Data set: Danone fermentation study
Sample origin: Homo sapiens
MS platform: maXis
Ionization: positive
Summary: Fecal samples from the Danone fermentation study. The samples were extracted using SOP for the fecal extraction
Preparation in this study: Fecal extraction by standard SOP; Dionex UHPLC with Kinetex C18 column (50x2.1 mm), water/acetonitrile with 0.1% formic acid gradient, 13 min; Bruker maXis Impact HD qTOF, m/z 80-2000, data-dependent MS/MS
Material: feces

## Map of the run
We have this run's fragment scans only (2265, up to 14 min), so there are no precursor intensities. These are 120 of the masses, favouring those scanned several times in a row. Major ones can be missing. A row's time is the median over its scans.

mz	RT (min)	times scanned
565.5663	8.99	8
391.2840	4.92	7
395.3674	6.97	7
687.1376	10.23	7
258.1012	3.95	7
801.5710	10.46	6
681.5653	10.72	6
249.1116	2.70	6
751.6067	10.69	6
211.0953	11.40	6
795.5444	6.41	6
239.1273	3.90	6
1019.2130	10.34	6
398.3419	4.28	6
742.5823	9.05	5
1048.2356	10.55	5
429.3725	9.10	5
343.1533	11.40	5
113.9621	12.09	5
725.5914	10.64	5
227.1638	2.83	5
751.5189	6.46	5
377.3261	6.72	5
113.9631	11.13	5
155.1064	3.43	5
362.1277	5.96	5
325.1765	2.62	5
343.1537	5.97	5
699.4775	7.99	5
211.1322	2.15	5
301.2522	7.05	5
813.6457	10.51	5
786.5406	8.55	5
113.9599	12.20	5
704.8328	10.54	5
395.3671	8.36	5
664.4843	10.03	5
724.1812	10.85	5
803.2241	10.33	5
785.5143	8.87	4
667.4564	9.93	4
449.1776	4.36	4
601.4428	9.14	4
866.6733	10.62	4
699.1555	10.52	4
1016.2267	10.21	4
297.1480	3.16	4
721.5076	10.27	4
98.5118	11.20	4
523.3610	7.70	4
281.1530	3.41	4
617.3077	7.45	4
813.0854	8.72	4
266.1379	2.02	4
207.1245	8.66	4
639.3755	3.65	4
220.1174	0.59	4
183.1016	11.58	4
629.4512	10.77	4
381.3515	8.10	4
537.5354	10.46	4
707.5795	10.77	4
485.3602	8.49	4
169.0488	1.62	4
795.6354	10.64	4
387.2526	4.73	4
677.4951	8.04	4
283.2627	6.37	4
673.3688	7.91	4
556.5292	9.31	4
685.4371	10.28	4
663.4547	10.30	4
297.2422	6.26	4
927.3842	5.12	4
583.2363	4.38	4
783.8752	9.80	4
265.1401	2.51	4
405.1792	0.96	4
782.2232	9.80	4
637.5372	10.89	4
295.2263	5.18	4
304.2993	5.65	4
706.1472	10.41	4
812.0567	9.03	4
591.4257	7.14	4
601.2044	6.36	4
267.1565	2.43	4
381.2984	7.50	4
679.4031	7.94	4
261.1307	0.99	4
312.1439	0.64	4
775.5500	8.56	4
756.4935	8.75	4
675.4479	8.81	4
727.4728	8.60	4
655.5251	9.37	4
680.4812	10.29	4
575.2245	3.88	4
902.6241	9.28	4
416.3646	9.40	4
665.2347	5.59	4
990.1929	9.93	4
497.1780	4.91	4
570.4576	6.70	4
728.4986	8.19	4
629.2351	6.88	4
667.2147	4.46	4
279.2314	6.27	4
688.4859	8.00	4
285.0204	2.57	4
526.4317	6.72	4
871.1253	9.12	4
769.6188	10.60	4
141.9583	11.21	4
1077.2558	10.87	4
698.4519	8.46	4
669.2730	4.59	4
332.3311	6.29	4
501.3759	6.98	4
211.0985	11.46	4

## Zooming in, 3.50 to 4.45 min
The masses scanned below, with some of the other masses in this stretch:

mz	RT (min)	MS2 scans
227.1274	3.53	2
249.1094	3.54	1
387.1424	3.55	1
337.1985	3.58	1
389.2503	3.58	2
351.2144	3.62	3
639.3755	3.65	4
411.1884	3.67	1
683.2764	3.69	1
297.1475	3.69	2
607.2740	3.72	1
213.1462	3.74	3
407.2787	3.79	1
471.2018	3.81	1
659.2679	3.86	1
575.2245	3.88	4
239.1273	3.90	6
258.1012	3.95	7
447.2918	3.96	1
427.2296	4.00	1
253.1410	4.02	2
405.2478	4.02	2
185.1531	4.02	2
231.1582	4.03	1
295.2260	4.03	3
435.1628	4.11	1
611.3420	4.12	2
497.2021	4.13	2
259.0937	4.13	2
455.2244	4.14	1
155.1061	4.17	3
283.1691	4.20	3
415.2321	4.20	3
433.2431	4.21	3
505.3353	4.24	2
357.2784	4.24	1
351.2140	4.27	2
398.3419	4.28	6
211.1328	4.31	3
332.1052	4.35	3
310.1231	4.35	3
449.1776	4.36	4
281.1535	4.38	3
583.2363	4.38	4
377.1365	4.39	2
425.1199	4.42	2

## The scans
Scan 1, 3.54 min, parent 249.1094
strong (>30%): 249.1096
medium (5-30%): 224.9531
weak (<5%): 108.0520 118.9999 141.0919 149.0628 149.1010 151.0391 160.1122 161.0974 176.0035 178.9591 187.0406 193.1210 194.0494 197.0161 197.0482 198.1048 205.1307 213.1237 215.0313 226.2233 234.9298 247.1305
Tentative composition C12H18NaO4+. A better scan would help confirm this.

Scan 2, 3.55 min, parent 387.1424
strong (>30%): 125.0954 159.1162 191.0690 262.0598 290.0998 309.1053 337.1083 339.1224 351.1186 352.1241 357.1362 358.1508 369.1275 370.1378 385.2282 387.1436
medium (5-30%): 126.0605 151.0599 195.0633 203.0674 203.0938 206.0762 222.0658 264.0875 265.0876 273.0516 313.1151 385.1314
Likely formula C21H22O7 ([M+H]+, ion C21H23O7+).

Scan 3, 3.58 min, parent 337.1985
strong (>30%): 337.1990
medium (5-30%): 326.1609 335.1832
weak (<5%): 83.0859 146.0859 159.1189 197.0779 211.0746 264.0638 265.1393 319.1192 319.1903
Tentative composition C15H25N6O3+. A better scan would help confirm this.

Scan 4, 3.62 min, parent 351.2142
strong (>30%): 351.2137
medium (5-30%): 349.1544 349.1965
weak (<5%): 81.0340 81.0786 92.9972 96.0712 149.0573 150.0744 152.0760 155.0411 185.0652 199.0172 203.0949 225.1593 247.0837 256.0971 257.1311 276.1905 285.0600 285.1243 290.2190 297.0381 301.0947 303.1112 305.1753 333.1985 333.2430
Tentative composition C20H31O5+. A better scan would help confirm this.

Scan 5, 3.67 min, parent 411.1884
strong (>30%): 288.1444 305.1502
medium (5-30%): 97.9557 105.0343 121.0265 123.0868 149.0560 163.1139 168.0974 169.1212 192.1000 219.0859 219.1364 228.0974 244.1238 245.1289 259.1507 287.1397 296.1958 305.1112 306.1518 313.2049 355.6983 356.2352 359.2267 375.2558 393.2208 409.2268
Tentative composition C21H28N2NaO5+. Confidence 0.68.
Peak formulas, by exact mass:
105.0343 C7H5O+
121.0265 C5H6NaO2+
169.1212 C10H17O2+
192.1000 C9H15NNaO2+
Possible structures for C21H28N2O5 [M+Na]+ (probability):
CC(NC(CCc1ccccc1)C(=O)O)C(=O)N1C(C(=O)O)CC2CCCC21, p=0.25
other, p=0.75

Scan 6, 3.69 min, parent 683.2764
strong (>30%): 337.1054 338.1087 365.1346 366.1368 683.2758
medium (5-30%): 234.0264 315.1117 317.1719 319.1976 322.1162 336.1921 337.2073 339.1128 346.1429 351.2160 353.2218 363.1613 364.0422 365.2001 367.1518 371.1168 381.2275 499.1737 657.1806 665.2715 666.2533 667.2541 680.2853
Candidate ion formulas, none certain: C30H43N4O14+ 0.11.

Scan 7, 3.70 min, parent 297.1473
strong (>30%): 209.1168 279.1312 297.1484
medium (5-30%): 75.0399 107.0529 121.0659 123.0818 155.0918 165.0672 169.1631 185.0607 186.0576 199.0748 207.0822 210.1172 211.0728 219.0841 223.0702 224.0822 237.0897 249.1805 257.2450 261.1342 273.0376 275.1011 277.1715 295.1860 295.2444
Likely formula C19H20O3 ([M+H]+, ion C19H21O3+).

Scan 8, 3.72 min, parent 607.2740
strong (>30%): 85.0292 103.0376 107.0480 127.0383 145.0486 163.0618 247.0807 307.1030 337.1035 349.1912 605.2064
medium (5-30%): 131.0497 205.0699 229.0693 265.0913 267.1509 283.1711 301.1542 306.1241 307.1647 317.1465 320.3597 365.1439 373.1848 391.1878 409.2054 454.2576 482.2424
Tentative composition C31H43O12+. Confidence 0.59.
Peak formulas, by exact mass:
85.0292 C4H5O2+
107.0480 C7H7O+
127.0383 C6H7O3+
131.0497 C9H7O+
145.0486 C6H9O4+
205.0699 C8H13O6+
229.0693 C10H13O6+
247.0807 C10H15O7+
265.0913 C10H17O8+
306.1241 C20H18O3+•
307.1030 C12H19O9+
365.1439 C15H25O10+
373.1848 C18H29O8+
409.2054 C18H33O10+
454.2576 C24H38O8+•
Possible structures for C31H42O12 [M+H]+ (probability):
O=C(CCc1ccccc1)CC(CCc1ccccc1)OC1OC(COC2OC(CO)C(O)C(O)C2O)C(O)C(O)C1O, p=0.14
other, p=0.86

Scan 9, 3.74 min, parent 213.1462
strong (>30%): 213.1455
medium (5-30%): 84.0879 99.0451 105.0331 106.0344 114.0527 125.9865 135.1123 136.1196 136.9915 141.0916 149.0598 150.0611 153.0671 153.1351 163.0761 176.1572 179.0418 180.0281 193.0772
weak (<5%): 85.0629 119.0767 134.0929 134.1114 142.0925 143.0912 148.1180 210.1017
Low-mass fragments fit 141.0916 C8H13O2+, 135.1123 C5H15N2O2+.

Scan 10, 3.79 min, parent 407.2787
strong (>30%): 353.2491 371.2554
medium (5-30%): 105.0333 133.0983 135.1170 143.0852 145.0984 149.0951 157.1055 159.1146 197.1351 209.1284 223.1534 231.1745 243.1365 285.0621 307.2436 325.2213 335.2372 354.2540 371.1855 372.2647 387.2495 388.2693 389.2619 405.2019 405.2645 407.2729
Composition C24H39O5+; not identified further. Confidence 1.00.
Peak formulas, by exact mass:
105.0333 C7H5O+
135.1170 C10H15+
143.0852 C11H11+
149.0951 C10H13O+
223.1534 C10H23O5+
231.1745 C16H23O+
335.2372 C24H31O+
353.2491 C24H33O2+
371.2554 C24H35O3+

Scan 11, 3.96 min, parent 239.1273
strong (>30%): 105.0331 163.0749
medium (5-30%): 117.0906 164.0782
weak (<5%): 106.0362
Likely formula C13H18O4 ([M+H]+, ion C13H19O4+). Confidence 1.00. Class: Benzene and substituted derivatives.
Peak formulas, by exact mass:
105.0331 C7H5O+
117.0906 C6H13O2+
163.0749 C10H11O2+

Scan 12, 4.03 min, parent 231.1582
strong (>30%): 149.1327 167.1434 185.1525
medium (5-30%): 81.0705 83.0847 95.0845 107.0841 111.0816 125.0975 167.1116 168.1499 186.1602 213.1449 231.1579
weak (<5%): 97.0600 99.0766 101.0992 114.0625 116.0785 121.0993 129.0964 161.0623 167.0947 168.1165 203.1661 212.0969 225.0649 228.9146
Likely formula C12H22O4 ([M+H]+, ion C12H23O4+). Confidence 0.96.
Peak formulas, by exact mass:
81.0705 C6H9+
83.0847 C6H11+
95.0845 C7H11+
149.1327 C11H17+
167.1434 C11H19O+
185.1525 C11H21O2+
231.1579 precursor

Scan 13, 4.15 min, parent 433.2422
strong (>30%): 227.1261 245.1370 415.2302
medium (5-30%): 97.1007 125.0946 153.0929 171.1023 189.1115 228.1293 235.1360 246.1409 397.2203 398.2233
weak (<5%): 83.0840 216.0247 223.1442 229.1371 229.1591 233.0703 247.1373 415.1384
Tentative composition C21H37O9+.
Peak formulas, by exact mass:
97.1007 C7H13+
171.1023 C9H15O3+
189.1115 C9H17O4+
227.1261 C12H19O4+
245.1370 C12H21O5+
397.2203 C21H33O7+
415.2302 C21H35O8+

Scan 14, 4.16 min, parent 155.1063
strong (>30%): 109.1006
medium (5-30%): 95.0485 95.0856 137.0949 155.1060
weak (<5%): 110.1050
Composition C9H15O2+; not identified further. Confidence 1.00.
Peak formulas, by exact mass:
95.0485 C6H7O+
95.0856 C7H11+
109.1006 C8H13+
137.0949 C9H13O+
155.1060 precursor

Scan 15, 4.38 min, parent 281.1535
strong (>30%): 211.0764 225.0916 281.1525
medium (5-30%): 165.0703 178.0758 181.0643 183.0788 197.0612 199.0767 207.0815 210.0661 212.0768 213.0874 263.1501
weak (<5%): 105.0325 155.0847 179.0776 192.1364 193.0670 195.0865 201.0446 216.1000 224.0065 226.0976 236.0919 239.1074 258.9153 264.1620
Composition C19H21O2+; not identified further. A better scan would help confirm this.

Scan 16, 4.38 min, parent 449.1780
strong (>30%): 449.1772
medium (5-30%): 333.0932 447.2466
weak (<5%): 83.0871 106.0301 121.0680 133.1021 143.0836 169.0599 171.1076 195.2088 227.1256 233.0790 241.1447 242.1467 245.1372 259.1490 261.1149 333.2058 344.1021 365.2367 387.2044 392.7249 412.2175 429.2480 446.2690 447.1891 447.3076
Tentative composition C21H30NaO9+.

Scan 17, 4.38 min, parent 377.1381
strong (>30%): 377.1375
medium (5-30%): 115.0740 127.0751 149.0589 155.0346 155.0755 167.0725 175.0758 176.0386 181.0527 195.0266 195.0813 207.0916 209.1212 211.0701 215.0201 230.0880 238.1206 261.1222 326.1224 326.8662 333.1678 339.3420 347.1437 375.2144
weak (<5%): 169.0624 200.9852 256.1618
Tentative composition C21H22NaO5+. Another ion of the same compound would help confirm this.

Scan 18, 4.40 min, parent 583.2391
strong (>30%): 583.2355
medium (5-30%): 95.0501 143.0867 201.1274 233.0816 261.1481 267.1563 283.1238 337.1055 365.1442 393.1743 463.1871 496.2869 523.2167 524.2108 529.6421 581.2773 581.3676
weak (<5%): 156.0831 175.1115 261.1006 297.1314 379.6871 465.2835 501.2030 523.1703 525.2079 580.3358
Tentative composition C26H40NaO13+. A better scan would help confirm this.

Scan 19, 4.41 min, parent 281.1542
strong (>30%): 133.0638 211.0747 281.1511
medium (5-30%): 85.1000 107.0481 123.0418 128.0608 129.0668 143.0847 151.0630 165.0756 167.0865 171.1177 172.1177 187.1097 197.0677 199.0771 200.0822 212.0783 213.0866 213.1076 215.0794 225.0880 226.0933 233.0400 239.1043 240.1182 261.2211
Tentative composition C19H21O2+.

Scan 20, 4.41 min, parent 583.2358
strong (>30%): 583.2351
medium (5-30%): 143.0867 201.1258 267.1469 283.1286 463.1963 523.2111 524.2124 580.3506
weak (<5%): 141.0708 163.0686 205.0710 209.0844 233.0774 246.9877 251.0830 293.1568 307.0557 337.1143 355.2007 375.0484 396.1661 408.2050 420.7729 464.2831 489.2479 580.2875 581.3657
Tentative composition C26H40NaO13+. A better scan would help confirm this.

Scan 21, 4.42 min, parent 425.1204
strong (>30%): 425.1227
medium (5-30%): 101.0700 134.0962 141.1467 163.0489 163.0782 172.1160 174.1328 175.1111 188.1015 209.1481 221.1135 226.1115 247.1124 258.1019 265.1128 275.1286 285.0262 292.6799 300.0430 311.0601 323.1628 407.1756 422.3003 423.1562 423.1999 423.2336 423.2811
Tentative composition C21H22NaO8+. A better scan would help confirm this.

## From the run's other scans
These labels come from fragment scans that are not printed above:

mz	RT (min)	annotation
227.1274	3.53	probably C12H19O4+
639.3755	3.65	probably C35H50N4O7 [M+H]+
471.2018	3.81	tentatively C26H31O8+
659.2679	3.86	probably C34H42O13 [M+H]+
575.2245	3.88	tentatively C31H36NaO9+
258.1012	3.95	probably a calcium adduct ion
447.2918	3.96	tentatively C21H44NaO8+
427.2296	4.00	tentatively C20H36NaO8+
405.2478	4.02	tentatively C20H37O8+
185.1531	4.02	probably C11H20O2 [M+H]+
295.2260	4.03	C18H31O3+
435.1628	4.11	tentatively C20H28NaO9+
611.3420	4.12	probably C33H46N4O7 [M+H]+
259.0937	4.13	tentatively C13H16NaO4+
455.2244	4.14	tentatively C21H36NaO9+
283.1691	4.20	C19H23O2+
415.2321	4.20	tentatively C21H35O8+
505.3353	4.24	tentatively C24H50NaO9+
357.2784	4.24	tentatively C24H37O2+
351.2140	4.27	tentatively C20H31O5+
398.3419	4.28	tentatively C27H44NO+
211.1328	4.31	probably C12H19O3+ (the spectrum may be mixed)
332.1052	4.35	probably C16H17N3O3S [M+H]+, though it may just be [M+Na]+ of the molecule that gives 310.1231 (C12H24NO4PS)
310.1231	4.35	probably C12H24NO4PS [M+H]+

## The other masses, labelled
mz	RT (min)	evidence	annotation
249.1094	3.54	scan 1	tentatively C12H18NaO4+
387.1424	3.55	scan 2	probably C21H22O7 [M+H]+
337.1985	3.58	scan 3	tentatively C15H25N6O3+
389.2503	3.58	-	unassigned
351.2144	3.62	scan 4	tentatively C20H31O5+
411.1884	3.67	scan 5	tentatively C21H28N2NaO5+
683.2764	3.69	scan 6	unassigned
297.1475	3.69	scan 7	probably C19H20O3 [M+H]+
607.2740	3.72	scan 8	tentatively C31H43O12+
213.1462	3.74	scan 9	unassigned
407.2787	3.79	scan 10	C24H39O5+
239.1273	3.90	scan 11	probably C13H18O4 [M+H]+
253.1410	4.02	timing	probably [M+Na]+ of the molecule that gives 231.1582 (C12H22O4)
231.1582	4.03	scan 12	probably C12H22O4 [M+H]+
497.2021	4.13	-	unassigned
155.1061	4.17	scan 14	C9H15O2+
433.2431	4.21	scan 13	tentatively C21H37O9+
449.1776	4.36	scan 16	tentatively C21H30NaO9+
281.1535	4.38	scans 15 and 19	probably C19H21O2+
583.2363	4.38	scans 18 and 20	tentatively C26H40NaO13+
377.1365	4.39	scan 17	tentatively C21H22NaO5+
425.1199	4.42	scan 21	tentatively C21H22NaO8+

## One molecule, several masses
- At 4.03 min, 2 masses probably come from one molecule, C12H22O4: 231.1582 [M+H]+ and 253.1410 [M+Na]+.